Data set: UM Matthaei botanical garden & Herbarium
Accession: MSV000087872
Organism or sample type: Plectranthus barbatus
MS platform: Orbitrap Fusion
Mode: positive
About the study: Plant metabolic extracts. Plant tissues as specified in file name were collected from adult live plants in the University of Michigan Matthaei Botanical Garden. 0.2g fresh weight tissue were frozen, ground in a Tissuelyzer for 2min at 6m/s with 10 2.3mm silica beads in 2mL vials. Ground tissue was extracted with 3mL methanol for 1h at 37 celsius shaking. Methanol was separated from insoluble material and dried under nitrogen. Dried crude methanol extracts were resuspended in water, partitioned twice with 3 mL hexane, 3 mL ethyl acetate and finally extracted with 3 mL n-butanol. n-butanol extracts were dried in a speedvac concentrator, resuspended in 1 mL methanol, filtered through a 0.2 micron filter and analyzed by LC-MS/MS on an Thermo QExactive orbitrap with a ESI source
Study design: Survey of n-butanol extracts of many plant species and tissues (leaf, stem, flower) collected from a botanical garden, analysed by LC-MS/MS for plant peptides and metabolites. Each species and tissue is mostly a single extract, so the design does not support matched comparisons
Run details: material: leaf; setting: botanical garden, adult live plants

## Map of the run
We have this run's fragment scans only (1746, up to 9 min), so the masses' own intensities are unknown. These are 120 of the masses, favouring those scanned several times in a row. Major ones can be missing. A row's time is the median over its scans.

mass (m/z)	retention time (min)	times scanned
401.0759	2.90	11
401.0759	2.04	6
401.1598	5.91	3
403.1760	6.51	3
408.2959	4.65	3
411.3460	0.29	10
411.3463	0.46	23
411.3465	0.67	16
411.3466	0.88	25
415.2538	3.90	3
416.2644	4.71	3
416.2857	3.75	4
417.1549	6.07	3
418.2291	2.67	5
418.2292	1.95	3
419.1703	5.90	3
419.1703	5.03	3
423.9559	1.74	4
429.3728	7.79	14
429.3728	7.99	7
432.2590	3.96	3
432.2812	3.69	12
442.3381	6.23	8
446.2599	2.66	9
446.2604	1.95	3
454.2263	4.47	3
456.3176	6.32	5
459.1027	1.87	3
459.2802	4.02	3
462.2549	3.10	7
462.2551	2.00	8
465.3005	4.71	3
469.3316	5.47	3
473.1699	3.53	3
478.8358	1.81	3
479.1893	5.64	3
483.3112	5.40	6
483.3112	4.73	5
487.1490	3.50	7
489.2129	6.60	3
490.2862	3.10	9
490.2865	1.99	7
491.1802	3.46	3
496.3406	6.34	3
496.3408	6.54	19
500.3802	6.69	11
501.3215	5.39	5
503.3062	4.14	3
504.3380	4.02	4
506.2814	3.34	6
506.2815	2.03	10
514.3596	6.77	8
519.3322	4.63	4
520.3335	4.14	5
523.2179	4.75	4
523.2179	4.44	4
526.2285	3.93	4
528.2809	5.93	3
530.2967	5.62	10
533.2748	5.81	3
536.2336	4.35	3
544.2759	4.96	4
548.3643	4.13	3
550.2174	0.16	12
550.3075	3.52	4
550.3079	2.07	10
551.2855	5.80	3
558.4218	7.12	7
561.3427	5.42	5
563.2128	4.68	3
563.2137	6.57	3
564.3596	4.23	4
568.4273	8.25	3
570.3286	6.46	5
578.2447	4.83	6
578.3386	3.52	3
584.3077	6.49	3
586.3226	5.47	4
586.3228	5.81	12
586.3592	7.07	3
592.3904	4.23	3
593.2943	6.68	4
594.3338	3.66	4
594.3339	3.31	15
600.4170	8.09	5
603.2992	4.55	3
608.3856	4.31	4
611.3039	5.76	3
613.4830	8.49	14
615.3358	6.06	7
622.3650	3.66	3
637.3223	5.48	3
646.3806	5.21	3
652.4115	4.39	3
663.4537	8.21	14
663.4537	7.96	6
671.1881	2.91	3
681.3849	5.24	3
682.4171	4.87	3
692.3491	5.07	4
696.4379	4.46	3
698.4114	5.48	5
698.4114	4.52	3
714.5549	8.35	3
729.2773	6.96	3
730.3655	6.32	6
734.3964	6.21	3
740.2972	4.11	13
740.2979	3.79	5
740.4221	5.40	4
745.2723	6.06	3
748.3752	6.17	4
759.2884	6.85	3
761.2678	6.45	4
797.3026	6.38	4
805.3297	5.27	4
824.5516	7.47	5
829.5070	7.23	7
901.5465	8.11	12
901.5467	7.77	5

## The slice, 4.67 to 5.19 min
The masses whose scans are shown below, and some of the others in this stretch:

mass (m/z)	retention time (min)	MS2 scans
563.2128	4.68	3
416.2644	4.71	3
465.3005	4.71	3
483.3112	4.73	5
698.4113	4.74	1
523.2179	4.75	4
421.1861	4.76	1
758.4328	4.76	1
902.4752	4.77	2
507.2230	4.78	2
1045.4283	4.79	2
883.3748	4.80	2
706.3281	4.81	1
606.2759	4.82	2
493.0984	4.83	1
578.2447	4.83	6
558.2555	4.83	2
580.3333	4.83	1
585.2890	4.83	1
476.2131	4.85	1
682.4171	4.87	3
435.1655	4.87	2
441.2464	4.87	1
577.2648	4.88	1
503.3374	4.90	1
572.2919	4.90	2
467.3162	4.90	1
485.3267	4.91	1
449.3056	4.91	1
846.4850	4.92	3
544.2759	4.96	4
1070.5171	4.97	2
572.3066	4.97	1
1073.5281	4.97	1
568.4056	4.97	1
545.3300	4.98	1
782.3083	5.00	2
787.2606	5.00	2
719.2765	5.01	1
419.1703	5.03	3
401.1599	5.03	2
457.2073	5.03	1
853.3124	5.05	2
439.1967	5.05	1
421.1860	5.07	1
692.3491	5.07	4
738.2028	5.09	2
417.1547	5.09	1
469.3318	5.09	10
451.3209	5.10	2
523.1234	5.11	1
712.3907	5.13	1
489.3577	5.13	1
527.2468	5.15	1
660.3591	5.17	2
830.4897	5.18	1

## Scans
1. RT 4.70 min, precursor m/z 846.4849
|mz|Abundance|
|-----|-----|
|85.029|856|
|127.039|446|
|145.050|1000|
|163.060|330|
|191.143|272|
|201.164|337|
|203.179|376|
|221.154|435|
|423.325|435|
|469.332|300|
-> C42H72NO16+; most likely C42H68O16 as [M+NH4]+. No structure assigned. Confidence 0.98.
Assigned peaks:
85.029 = C4H5O2+
127.039 = C6H7O3+
145.050 = C6H9O4+
163.060 = C6H11O5+
191.143 = C13H19O+
201.164 = C15H21+
203.179 = C15H23+
221.154 = C14H21O2+
423.325 = C29H43O2+
469.332 = C30H45O4+

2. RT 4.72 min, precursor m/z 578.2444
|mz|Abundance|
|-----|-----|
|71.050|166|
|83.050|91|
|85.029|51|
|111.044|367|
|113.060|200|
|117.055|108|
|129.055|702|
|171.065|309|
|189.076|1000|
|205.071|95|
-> C25H40NO14+; most likely C25H36O14 as [M+NH4]+. No structure assigned. Confidence 0.99.
Assigned peaks:
71.050 = C4H7O+
83.050 = C5H7O+
85.029 = C4H5O2+
111.044 = C6H7O2+
113.060 = C6H9O2+
117.055 = C5H9O3+
129.055 = C6H9O3+
171.065 = C8H11O4+
189.076 = C8H13O5+
205.071 = C8H13O6+

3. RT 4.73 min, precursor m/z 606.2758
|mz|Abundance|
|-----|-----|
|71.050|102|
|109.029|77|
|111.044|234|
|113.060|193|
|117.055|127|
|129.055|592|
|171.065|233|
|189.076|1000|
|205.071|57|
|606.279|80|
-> Best ion formula, uncertain: C27H44NO14+. Confidence 0.79.
Assigned peaks:
71.050 = C4H7O+
109.029 = C6H5O2+
111.044 = C6H7O2+
113.060 = C6H9O2+
117.055 = C5H9O3+
129.055 = C6H9O3+
171.065 = C8H11O4+
189.076 = C8H13O5+
205.071 = C8H13O6+
606.279 = precursor

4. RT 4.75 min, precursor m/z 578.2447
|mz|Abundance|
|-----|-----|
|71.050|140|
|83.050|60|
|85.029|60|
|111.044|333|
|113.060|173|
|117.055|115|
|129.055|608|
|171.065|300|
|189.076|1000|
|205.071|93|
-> C25H40NO14+; most likely C25H36O14 as [M+NH4]+. No structure assigned. Confidence 0.99.
Assigned peaks:
71.050 = C4H7O+
83.050 = C5H7O+
85.029 = C4H5O2+
111.044 = C6H7O2+
113.060 = C6H9O2+
117.055 = C5H9O3+
129.055 = C6H9O3+
171.065 = C8H11O4+
189.076 = C8H13O5+
205.071 = C8H13O6+

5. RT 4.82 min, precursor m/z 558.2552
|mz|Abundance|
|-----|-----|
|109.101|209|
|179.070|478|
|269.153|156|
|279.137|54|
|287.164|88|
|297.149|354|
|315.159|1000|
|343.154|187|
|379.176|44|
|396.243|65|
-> C26H40NO12+; most likely C26H36O12 as [M+NH4]+. No structure assigned. Confidence 0.89.
Assigned peaks:
109.101 = C8H13+
179.070 = C10H11O3+
269.153 = C18H21O2+
279.137 = C19H19O2+
287.164 = C18H23O3+
297.149 = C19H21O3+
315.159 = C19H23O4+
379.176 = C20H27O7+

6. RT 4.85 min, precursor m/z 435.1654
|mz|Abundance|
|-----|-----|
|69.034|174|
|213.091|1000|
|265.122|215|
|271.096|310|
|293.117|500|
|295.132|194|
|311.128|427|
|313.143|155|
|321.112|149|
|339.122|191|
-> C22H27O9+; most likely C22H26O9 as [M+H]+. No structure assigned. Confidence 0.94.
Assigned peaks:
69.034 = C4H5O+
213.091 = C14H13O2+
265.122 = C18H17O2+
271.096 = C16H15O4+
293.117 = C19H17O3+
295.132 = C19H19O3+
311.128 = C19H19O4+
313.143 = C19H21O4+
321.112 = C20H17O4+
339.122 = C20H19O5+

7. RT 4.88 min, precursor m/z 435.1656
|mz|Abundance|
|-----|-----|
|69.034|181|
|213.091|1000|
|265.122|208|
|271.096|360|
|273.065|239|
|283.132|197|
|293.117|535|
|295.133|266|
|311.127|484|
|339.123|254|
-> C22H27O9+; most likely C22H26O9 as [M+H]+. No structure assigned. Confidence 0.94.
Assigned peaks:
69.034 = C4H5O+
213.091 = C14H13O2+
271.096 = C16H15O4+
293.117 = C19H17O3+
295.133 = C19H19O3+
311.127 = C19H19O4+
339.123 = C20H19O5+

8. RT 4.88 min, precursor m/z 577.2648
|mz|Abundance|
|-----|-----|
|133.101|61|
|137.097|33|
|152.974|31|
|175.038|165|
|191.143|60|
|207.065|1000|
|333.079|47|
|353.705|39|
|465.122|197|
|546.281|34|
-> Ion formula C30H41O11+; adduct and structure open. Confidence 1.00.
Assigned peaks:
133.101 = C10H13+
175.038 = C10H7O3+
191.143 = C13H19O+
207.065 = C11H11O4+

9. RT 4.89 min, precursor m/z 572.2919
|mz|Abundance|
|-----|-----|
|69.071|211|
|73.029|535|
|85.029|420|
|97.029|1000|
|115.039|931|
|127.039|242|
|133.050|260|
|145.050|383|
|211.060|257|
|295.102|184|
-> Level 3: related to the [M+NH4]+ ion of 1-Octen-3-yl primeveroside, C=CC(CCCCC)OC1OC(COC2OCC(O)C(O)C2O)C(O)C(O)C1O, with +C5H8O4 (+132.0423 Da). Ion C24H46NO14+, neutral C24H42O14. Probably a pentose added; the site is not known. The link is tentative.
Assigned peaks:
69.071 = C5H9+
73.029 = C3H5O2+
85.029 = C4H5O2+
97.029 = C5H5O2+
115.039 = C5H7O3+
127.039 = C6H7O3+
133.050 = C5H9O4+
145.050 = C6H9O4+
211.060 = C10H11O5+
295.102 = C11H19O9+

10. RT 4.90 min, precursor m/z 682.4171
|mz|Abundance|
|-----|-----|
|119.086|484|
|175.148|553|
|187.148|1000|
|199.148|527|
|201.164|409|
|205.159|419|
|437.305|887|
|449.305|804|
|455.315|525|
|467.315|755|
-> C36H60NO11+; most likely C36H56O11 as [M+NH4]+. No structure assigned. Confidence 0.97. Likely class: Prenol lipids.
Assigned peaks:
119.086 = C9H11+
175.148 = C13H19+
187.148 = C14H19+
199.148 = C15H19+
201.164 = C15H21+
205.159 = C14H21O+
455.315 = C29H43O4+

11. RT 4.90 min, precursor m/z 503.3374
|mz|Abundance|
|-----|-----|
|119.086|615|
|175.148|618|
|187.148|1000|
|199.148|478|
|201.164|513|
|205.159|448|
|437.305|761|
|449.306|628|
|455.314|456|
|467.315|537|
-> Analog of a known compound (CC1CCC2(C(=O)O)CCC3(C)C(=CCC4C5(C)C(O)C(O)C(O)C(C)(C)C5CCC43C)C2C1(C)O); mass difference -2.0157, -H2. Ion C30H47O6+, neutral C30H46O6. The formula is firmer than the structure.
Assigned peaks:
119.086 = C9H11+
175.148 = C13H19+
187.148 = C14H19+
199.148 = C15H19+
201.164 = C15H21+
205.159 = C14H21O+
449.306 = C30H41O3+
467.315 = C30H43O4+

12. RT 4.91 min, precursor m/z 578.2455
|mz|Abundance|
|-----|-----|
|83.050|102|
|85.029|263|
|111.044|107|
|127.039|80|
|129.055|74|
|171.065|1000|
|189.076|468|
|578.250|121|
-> C25H40NO14+; most likely C25H36O14 as [M+NH4]+. No structure assigned. Confidence 0.96. Likely class: Organooxygen compounds.
Assigned peaks:
83.050 = C5H7O+
85.029 = C4H5O2+
111.044 = C6H7O2+
127.039 = C6H7O3+
129.055 = C6H9O3+
171.065 = C8H11O4+
189.076 = C8H13O5+
578.250 = precursor

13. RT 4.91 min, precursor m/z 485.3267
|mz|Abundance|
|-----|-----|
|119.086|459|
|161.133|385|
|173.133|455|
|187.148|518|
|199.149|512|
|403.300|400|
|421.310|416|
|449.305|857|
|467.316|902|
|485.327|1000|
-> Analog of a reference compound (C=C(C)C1CCC2(C(=O)O)CCC3(C)C(CCC4C5(C)CCC(=O)C(C)(C)C5C(O)CC43C)C12); mass difference +13.9793, +O -H2. That gives C30H44O5 ([M+H]+). The link is tentative.
Assigned peaks:
119.086 = C9H11+
161.133 = C12H17+
173.133 = C13H17+
187.148 = C14H19+
199.149 = C15H19+
403.300 = C29H39O+
421.310 = C29H41O2+
449.305 = C30H41O3+
467.316 = C30H43O4+
485.327 = precursor

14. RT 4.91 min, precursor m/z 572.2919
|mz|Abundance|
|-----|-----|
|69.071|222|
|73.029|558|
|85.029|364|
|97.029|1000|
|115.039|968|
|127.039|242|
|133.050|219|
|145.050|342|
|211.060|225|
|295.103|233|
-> C24H46NO14+; most likely C24H42O14 as [M+NH4]+. No structure assigned. Confidence 0.99.
Assigned peaks:
69.071 = C5H9+
73.029 = C3H5O2+
85.029 = C4H5O2+
97.029 = C5H5O2+
115.039 = C5H7O3+
127.039 = C6H7O3+
133.050 = C5H9O4+
145.050 = C6H9O4+
211.060 = C10H11O5+
295.103 = C11H19O9+

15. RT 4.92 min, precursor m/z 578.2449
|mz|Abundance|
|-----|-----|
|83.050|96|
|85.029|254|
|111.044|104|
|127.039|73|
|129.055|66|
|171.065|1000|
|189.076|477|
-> C25H40NO14+; most likely C25H36O14 as [M+NH4]+. No structure assigned. Confidence 0.96. Likely class: Organooxygen compounds.
Assigned peaks:
83.050 = C5H7O+
85.029 = C4H5O2+
111.044 = C6H7O2+
127.039 = C6H7O3+
129.055 = C6H9O3+
171.065 = C8H11O4+
189.076 = C8H13O5+

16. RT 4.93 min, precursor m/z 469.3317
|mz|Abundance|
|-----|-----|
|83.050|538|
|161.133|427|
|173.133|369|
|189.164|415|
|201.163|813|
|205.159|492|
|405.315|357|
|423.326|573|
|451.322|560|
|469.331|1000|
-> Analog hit: Asiatic Acid | CC1CCC2(C(=O)O)CCC3(C)C(=CCC4C5(C)CC(O)C(O)C(C)(CO)C5CCC43C)C2C1C | [M+H-H2O]+ | delta -2.0157 | -H2. That gives C30H45O4+. The formula is firmer than the structure.
Assigned peaks:
161.133 = C12H17+
173.133 = C13H17+
189.164 = C14H21+
201.163 = C15H21+
205.159 = C14H21O+
405.315 = C29H41O+
423.326 = C29H43O2+
451.322 = C30H43O3+
469.331 = precursor

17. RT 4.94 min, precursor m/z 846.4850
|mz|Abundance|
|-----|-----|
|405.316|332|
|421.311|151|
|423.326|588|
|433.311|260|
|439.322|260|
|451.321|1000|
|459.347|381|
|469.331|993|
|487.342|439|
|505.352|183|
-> C42H72NO16+; most likely C42H68O16 as [M+NH4]+. No structure assigned. Confidence 0.98. Likely class: Prenol lipids.
Assigned peaks:
405.316 = C29H41O+
421.311 = C29H41O2+
423.326 = C29H43O2+
433.311 = C30H41O2+
439.322 = C29H43O3+
451.321 = C30H43O3+
459.347 = C29H47O4+
469.331 = C30H45O4+
487.342 = C30H47O5+
505.352 = C30H49O6+

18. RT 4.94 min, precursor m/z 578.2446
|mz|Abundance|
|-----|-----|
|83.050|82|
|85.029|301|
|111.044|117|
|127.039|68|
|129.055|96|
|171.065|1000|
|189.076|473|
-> C25H40NO14+; most likely C25H36O14 as [M+NH4]+. No structure assigned. Confidence 0.94. Likely class: Organooxygen compounds.
Assigned peaks:
83.050 = C5H7O+
85.029 = C4H5O2+
111.044 = C6H7O2+
127.039 = C6H7O3+
129.055 = C6H9O3+
171.065 = C8H11O4+
189.076 = C8H13O5+

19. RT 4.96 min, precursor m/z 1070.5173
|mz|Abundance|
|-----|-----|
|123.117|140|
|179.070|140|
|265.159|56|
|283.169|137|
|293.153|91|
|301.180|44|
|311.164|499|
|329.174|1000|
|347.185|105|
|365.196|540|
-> Best ion formula, uncertain: C52H80NO22+. Another ion of the same compound would help confirm this. Confidence 0.77.
Assigned peaks:
123.117 = C9H15+
179.070 = C10H11O3+
265.159 = C19H21O+
283.169 = C19H23O2+
293.153 = C20H21O2+
301.180 = C19H25O3+
311.164 = C20H23O3+
329.174 = C20H25O4+
347.185 = C20H27O5+
365.196 = C20H29O6+

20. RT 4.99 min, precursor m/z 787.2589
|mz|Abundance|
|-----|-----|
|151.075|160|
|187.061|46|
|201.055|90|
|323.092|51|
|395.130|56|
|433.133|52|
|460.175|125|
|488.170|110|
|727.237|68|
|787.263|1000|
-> Mass differences fit C2H4O2 to 727.237. No confident formula. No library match.

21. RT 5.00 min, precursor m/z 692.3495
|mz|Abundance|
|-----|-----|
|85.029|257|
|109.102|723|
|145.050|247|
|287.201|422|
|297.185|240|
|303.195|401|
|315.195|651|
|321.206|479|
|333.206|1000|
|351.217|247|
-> C32H54NO15+; most likely C32H50O15 as [M+NH4]+. No structure assigned. Confidence 0.99. Likely class: Prenol lipids.
Assigned peaks:
85.029 = C4H5O2+
109.102 = C8H13+
145.050 = C6H9O4+
287.201 = C19H27O2+
297.185 = C20H25O2+
303.195 = C19H27O3+
315.195 = C20H27O3+
321.206 = C19H29O4+
333.206 = C20H29O4+
351.217 = C20H31O5+

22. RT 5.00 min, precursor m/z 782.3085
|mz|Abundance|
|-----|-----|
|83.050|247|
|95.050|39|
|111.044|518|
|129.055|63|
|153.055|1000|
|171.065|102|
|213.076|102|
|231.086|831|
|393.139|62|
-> C33H52NO20+; most likely C33H48O20 as [M+NH4]+. No structure assigned. Confidence 0.78.
Assigned peaks:
83.050 = C5H7O+
111.044 = C6H7O2+
129.055 = C6H9O3+
153.055 = C8H9O3+
171.065 = C8H11O4+
213.076 = C10H13O5+
231.086 = C10H15O6+
393.139 = C16H25O11+

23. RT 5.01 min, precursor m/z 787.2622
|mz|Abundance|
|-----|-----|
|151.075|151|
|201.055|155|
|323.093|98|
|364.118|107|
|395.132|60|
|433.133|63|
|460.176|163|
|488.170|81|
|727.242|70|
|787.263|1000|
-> C33H48NaO20+; most likely C33H48O20 as [M+Na]+. No structure assigned. Another ion of the same compound would help confirm this. Confidence 0.72.
Assigned peaks:
151.075 = C9H11O2+
201.055 = C12H9O3+
395.132 = C17H24NaO9+
433.133 = C16H26NaO12+
727.242 = C31H44NaO18+
787.263 = precursor

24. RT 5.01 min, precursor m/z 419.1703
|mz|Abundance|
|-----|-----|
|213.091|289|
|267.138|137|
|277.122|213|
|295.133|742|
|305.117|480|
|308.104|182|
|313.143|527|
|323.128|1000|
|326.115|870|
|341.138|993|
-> C22H27O8+; most likely C22H26O8 as [M+H]+. No structure assigned. Confidence 0.88. Likely class: Prenol lipids.
Assigned peaks:
213.091 = C14H13O2+
267.138 = C18H19O2+
277.122 = C19H17O2+
295.133 = C19H19O3+
305.117 = C20H17O3+
308.104 = C19H16O4+•
313.143 = C19H21O4+
323.128 = C20H19O4+
326.115 = C19H18O5+•
341.138 = C20H21O5+

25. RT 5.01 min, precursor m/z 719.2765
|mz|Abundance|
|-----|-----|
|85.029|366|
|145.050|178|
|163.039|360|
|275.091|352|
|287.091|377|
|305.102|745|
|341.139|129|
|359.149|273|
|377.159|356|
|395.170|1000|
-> C32H47O18+; most likely C32H46O18 as [M+H]+. No structure assigned. Confidence 0.79.
Assigned peaks:
85.029 = C4H5O2+
145.050 = C6H9O4+
163.039 = C9H7O3+
275.091 = C15H15O5+
287.091 = C16H15O5+
305.102 = C16H17O6+
341.139 = C20H21O5+
359.149 = C20H23O6+
377.159 = C20H25O7+
395.170 = C20H27O8+

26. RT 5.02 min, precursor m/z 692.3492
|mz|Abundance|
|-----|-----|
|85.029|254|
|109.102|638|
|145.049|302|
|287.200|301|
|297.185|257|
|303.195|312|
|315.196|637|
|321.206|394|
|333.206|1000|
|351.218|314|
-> C32H54NO15+; most likely C32H50O15 as [M+NH4]+. No structure assigned. Confidence 0.99. Likely class: Prenol lipids.
Assigned peaks:
85.029 = C4H5O2+
109.102 = C8H13+
145.049 = C6H9O4+
297.185 = C20H25O2+
303.195 = C19H27O3+
315.196 = C20H27O3+
321.206 = C19H29O4+
333.206 = C20H29O4+
351.218 = C20H31O5+

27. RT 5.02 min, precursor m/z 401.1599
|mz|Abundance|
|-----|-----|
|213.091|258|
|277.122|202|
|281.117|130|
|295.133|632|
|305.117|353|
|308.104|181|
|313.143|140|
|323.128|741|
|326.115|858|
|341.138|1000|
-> Elutes with scan 24, and together they fit one molecule, C22H26O8, as [M+H]+ there and [M+H-H2O]+ here. So this ion is probably C22H25O7+.
Assigned peaks:
213.091 = C14H13O2+
277.122 = C19H17O2+
281.117 = C18H17O3+
295.133 = C19H19O3+
305.117 = C20H17O3+
308.104 = C19H16O4+•
313.143 = C19H21O4+
323.128 = C20H19O4+
326.115 = C19H18O5+•
341.138 = C20H21O5+

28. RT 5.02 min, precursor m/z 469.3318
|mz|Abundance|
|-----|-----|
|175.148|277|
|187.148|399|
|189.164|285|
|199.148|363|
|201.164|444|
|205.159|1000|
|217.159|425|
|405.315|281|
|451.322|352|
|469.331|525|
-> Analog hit: Asiatic Acid | CC1CCC2(C(=O)O)CCC3(C)C(=CCC4C5(C)CC(O)C(O)C(C)(CO)C5CCC43C)C2C1C | [M+H-H2O]+ | delta -2.0157 | -H2. That gives C30H45O4+. The scaffold is a hypothesis.
Assigned peaks:
175.148 = C13H19+
187.148 = C14H19+
189.164 = C14H21+
199.148 = C15H19+
201.164 = C15H21+
205.159 = C14H21O+
217.159 = C15H21O+
405.315 = C29H41O+
451.322 = C30H43O3+
469.331 = precursor

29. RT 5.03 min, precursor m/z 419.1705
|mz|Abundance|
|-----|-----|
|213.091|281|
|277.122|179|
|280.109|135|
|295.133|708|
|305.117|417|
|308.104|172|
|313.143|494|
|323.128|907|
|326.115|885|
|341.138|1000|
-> C22H27O8+; most likely C22H26O8 as [M+H]+. No structure assigned. Confidence 0.88. Likely class: Prenol lipids.
Assigned peaks:
213.091 = C14H13O2+
277.122 = C19H17O2+
280.109 = C18H16O3+•
295.133 = C19H19O3+
305.117 = C20H17O3+
308.104 = C19H16O4+•
313.143 = C19H21O4+
323.128 = C20H19O4+
326.115 = C19H18O5+•
341.138 = C20H21O5+

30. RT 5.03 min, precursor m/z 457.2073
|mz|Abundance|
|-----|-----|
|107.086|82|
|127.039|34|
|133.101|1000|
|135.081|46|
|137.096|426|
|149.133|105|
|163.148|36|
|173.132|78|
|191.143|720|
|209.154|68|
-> Ion formula C22H33O10+; adduct and structure open. Confidence 1.00. Likely class: Fatty Acyls.
Assigned peaks:
107.086 = C8H11+
133.101 = C10H13+
135.081 = C9H11O+
137.096 = C9H13O+
149.133 = C11H17+
173.132 = C13H17+
191.143 = C13H19O+
209.154 = C13H21O2+

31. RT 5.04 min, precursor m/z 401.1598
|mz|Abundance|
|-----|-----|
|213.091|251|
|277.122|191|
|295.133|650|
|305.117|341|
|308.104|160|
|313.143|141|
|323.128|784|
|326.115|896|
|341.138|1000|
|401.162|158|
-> Appears at about the same time as scan 24, and the two masses fit one molecule, C22H26O8, as [M+H]+ there and [M+H-H2O]+ here. The ion is then C22H25O7+.
Assigned peaks:
213.091 = C14H13O2+
277.122 = C19H17O2+
295.133 = C19H19O3+
305.117 = C20H17O3+
308.104 = C19H16O4+•
313.143 = C19H21O4+
323.128 = C20H19O4+
326.115 = C19H18O5+•
341.138 = C20H21O5+
401.162 = precursor

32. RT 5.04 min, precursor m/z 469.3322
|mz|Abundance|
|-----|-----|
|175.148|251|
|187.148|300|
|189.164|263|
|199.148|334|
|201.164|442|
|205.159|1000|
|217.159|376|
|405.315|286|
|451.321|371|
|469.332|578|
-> Level 3: related to the [M+H-H2O]+ ion of Asiatic Acid, CC1CCC2(C(=O)O)CCC3(C)C(=CCC4C5(C)CC(O)C(O)C(C)(CO)C5CCC43C)C2C1C, with -H2 (-2.0157 Da). Ion formula C30H45O4+. The link is tentative.
Assigned peaks:
175.148 = C13H19+
187.148 = C14H19+
189.164 = C14H21+
199.148 = C15H19+
201.164 = C15H21+
205.159 = C14H21O+
217.159 = C15H21O+
405.315 = C29H41O+
451.321 = C30H43O3+
469.332 = precursor

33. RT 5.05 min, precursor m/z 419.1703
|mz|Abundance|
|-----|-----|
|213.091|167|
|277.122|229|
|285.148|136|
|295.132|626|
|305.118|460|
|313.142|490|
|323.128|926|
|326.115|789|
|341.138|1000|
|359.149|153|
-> C22H27O8+; most likely C22H26O8 as [M+H]+. No structure assigned. Confidence 0.87. Likely class: Prenol lipids.
Assigned peaks:
213.091 = C14H13O2+
277.122 = C19H17O2+
285.148 = C18H21O3+
305.118 = C20H17O3+
323.128 = C20H19O4+
326.115 = C19H18O5+•
341.138 = C20H21O5+
359.149 = C20H23O6+

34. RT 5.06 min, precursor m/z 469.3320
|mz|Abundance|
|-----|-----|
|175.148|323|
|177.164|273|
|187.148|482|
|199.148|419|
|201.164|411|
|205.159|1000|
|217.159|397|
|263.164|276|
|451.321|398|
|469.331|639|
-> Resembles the [M+H]+ spectrum of Maslinic acid (CC1(C)CCC2(C(=O)O)CCC3(C)C(=CCC4C5(C)CC(O)C(O)C(C)(C)C5CCC43C)C2C1, m/z 473.3625); the precursor differs by -H4. Ion C30H45O4+, neutral C30H44O4. The formula is firmer than the structure.
Assigned peaks:
175.148 = C13H19+
177.164 = C13H21+
187.148 = C14H19+
199.148 = C15H19+
201.164 = C15H21+
205.159 = C14H21O+
469.331 = precursor

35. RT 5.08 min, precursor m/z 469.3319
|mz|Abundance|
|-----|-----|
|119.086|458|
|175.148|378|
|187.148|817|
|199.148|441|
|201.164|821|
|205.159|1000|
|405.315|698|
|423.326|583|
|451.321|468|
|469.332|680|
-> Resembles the [M+H]+ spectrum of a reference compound (C=C(C)C1CCC2(C(=O)O)CCC3(C)C(CCC4C5(C)CCC(=O)C(C)(C)C5C(O)CC43C)C12, m/z 471.3469); the precursor differs by -H2. Ion C30H45O4+, neutral C30H44O4. Likely change: two fewer hydrogens (one more ring or double bond). The scaffold is a hypothesis.
Assigned peaks:
119.086 = C9H11+
175.148 = C13H19+
187.148 = C14H19+
199.148 = C15H19+
201.164 = C15H21+
205.159 = C14H21O+
405.315 = C29H41O+
451.321 = C30H43O3+
469.332 = precursor

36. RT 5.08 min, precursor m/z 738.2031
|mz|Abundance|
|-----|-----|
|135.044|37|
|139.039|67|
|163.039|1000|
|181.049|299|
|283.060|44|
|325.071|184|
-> C36H36NO16+; most likely C36H32O16 as [M+NH4]+. No structure assigned. Confidence 0.99.
Ranked candidates for C36H32O16 [M+NH4]+:
O=C(O)C(Cc1ccc(O)c(O)c1)OC(=O)C1C(c2ccc(O)c(O)c2)C(C(=O)OC(Cc2ccc(O)c(O)c2)C(=O)O)C1c1ccc(O)c(O)c1, p=0.07
Sagerinic acid, O=C(O)C(Cc1ccc(O)c(O)c1)OC(=O)C1C(C(=O)OC(Cc2ccc(O)c(O)c2)C(=O)O)C(c2ccc(O)c(O)c2)C1c1ccc(O)c(O)c1, p=0.05
O=C(CCc1ccc(O)c2c1C(C(=O)OC(Cc1ccc(O)c(O)c1)C(=O)O)C(c1ccc(O)c(O)c1)O2)OC(Cc1ccc(O)c(O)c1)C(=O)O, p=0.03
other, p=0.85
Assigned peaks:
139.039 = C7H7O3+
163.039 = C9H7O3+
181.049 = C9H9O4+
283.060 = C16H11O5+
325.071 = C18H13O6+

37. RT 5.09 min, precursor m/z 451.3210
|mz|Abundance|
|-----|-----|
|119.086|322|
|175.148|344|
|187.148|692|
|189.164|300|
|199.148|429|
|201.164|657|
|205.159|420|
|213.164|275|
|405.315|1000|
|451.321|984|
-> Appears at about the same time as scan 34, and the two masses fit one molecule, C30H44O4, as [M+H]+ there and [M+H-H2O]+ here. The ion is then C30H43O3+.
Assigned peaks:
119.086 = C9H11+
175.148 = C13H19+
187.148 = C14H19+
189.164 = C14H21+
199.148 = C15H19+
201.164 = C15H21+
205.159 = C14H21O+
213.164 = C16H21+
405.315 = C29H41O+
451.321 = precursor

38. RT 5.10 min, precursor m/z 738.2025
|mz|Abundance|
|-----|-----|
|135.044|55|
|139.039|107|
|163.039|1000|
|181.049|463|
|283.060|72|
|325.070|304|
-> C36H36NO16+; most likely C36H32O16 as [M+NH4]+. No structure assigned. Confidence 0.99.
Ranked candidates for C36H32O16 [M+NH4]+:
O=C(O)C(Cc1ccc(O)c(O)c1)OC(=O)C1C(c2ccc(O)c(O)c2)C(C(=O)OC(Cc2ccc(O)c(O)c2)C(=O)O)C1c1ccc(O)c(O)c1, p=0.07
Sagerinic acid, O=C(O)C(Cc1ccc(O)c(O)c1)OC(=O)C1C(C(=O)OC(Cc2ccc(O)c(O)c2)C(=O)O)C(c2ccc(O)c(O)c2)C1c1ccc(O)c(O)c1, p=0.05
O=C(CCc1ccc(O)c2c1C(C(=O)OC(Cc1ccc(O)c(O)c1)C(=O)O)C(c1ccc(O)c(O)c1)O2)OC(Cc1ccc(O)c(O)c1)C(=O)O, p=0.03
other, p=0.85
Assigned peaks:
135.044 = C8H7O2+
139.039 = C7H7O3+
163.039 = C9H7O3+
181.049 = C9H9O4+
283.060 = C16H11O5+
325.070 = C18H13O6+

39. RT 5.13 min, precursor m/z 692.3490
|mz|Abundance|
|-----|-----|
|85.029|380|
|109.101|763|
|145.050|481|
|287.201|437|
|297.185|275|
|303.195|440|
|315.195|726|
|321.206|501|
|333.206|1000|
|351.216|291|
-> C32H54NO15+; most likely C32H50O15 as [M+NH4]+. No structure assigned. Confidence 0.99. Likely class: Prenol lipids.
Assigned peaks:
85.029 = C4H5O2+
109.101 = C8H13+
145.050 = C6H9O4+
287.201 = C19H27O2+
297.185 = C20H25O2+
303.195 = C19H27O3+
315.195 = C20H27O3+
321.206 = C19H29O4+
333.206 = C20H29O4+
351.216 = C20H31O5+

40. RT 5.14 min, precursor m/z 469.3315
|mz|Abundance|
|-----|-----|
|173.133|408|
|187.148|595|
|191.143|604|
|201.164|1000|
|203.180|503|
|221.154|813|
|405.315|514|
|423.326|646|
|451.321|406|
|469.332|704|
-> Level 3: related to the [M+H-H2O]+ ion of Asiatic Acid, CC1CCC2(C(=O)O)CCC3(C)C(=CCC4C5(C)CC(O)C(O)C(C)(CO)C5CCC43C)C2C1C, with -H2 (-2.0157 Da). That gives C30H45O4+. Treat the relationship as a lead only.
Assigned peaks:
173.133 = C13H17+
187.148 = C14H19+
191.143 = C13H19O+
201.164 = C15H21+
203.180 = C15H23+
405.315 = C29H41O+
423.326 = C29H43O2+
451.321 = C30H43O3+
469.332 = precursor

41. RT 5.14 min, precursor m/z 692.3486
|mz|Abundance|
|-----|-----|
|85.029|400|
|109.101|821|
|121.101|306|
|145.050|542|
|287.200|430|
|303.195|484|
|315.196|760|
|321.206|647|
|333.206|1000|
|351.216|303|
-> C32H54NO15+; most likely C32H50O15 as [M+NH4]+. No structure assigned. Confidence 0.99. Likely class: Prenol lipids.
Assigned peaks:
85.029 = C4H5O2+
109.101 = C8H13+
121.101 = C9H13+
145.050 = C6H9O4+
287.200 = C19H27O2+
303.195 = C19H27O3+
315.196 = C20H27O3+
321.206 = C19H29O4+
333.206 = C20H29O4+
351.216 = C20H31O5+

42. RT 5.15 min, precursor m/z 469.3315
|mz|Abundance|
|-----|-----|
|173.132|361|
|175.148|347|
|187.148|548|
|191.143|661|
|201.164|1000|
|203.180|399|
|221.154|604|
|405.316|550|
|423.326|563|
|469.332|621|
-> Level 3: related to the [M+H-H2O]+ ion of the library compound, C=C(C)C1CCC2(C(=O)O)CCC3(C)C(CCC4C5(C)CCC(=O)C(C)(C)C5C(O)CC43C)C12, with +O (+15.9949 Da). Ion formula C30H45O4+. The scaffold is a hypothesis.
Assigned peaks:
173.132 = C13H17+
175.148 = C13H19+
187.148 = C14H19+
191.143 = C13H19O+
201.164 = C15H21+
203.180 = C15H23+
221.154 = C14H21O2+
423.326 = C29H43O2+
469.332 = precursor

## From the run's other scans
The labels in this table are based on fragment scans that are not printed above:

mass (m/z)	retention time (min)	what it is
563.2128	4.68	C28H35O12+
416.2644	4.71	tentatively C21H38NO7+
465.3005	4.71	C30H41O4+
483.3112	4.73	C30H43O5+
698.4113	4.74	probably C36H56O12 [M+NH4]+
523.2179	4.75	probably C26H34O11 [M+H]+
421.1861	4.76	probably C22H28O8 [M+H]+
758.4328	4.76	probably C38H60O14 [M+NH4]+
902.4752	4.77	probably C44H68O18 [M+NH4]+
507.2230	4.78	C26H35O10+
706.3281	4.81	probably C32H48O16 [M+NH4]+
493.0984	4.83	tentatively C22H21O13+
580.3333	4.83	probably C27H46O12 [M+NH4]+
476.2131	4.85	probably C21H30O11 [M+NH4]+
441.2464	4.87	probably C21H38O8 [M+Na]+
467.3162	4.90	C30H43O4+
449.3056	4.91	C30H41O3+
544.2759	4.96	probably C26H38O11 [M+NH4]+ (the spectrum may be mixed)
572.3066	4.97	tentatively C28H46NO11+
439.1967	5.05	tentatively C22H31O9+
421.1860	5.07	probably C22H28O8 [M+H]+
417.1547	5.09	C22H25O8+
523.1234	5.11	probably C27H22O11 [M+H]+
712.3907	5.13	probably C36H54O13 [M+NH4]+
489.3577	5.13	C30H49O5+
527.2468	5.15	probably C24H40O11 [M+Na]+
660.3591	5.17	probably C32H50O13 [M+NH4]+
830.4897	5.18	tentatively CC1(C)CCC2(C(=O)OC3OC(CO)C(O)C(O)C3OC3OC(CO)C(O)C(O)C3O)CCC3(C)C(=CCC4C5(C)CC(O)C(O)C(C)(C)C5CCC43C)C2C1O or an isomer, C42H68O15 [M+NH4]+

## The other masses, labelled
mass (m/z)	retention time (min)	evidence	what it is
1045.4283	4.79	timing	probably [2M+H]+ of the molecule that gives 523.2179 (C26H34O11)
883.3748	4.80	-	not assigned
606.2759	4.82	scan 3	tentatively C27H44NO14+
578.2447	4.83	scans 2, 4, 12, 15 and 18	probably C25H36O14 [M+NH4]+
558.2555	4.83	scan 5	probably C26H36O12 [M+NH4]+
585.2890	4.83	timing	probably [M+Na]+ of the molecule that gives 580.3333 (C27H46O12)
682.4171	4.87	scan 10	probably C36H56O11 [M+NH4]+
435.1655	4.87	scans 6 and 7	probably C22H26O9 [M+H]+
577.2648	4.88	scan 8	C30H41O11+
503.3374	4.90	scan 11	C30H47O6+
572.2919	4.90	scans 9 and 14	probably C24H42O14 [M+NH4]+
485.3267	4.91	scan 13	probably C30H44O5 [M+H]+
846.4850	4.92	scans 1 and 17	probably C42H68O16 [M+NH4]+
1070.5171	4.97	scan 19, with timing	probably [2M+NH4]+ of the molecule that gives 544.2759 (C26H38O11)
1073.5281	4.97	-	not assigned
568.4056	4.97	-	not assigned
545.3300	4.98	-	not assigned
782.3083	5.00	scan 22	probably C33H48O20 [M+NH4]+
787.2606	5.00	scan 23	probably C33H48O20 [M+Na]+
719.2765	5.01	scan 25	probably C32H46O18 [M+H]+
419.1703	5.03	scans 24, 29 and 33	probably C22H26O8 [M+H]+
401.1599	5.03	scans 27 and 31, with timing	probably [M+H-H2O]+ of the molecule that gives 419.1703 (C22H26O8)
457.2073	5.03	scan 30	C22H33O10+
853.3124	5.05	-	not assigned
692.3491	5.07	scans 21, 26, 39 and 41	probably C32H50O15 [M+NH4]+
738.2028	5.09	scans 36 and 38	probably C36H32O16 [M+NH4]+
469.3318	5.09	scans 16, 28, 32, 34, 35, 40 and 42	probably C30H44O4 [M+H]+
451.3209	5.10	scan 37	C30H43O3+

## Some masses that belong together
- At 4.75 min, 2 masses probably come from one molecule, C26H34O11: 523.2179 [M+H]+ and 1045.4283 [2M+H]+.
- At 4.83 min, 2 masses probably come from one molecule, C27H46O12: 580.3333 [M+NH4]+ and 585.2890 [M+Na]+.
- At 4.96 min, 2 masses probably come from one molecule, C26H38O11: 544.2759 [M+NH4]+ and 1070.5171 [2M+NH4]+.
- At 5.03 min, 2 masses probably come from one molecule, C22H26O8: 419.1703 [M+H]+ and 401.1599 [M+H-H2O]+.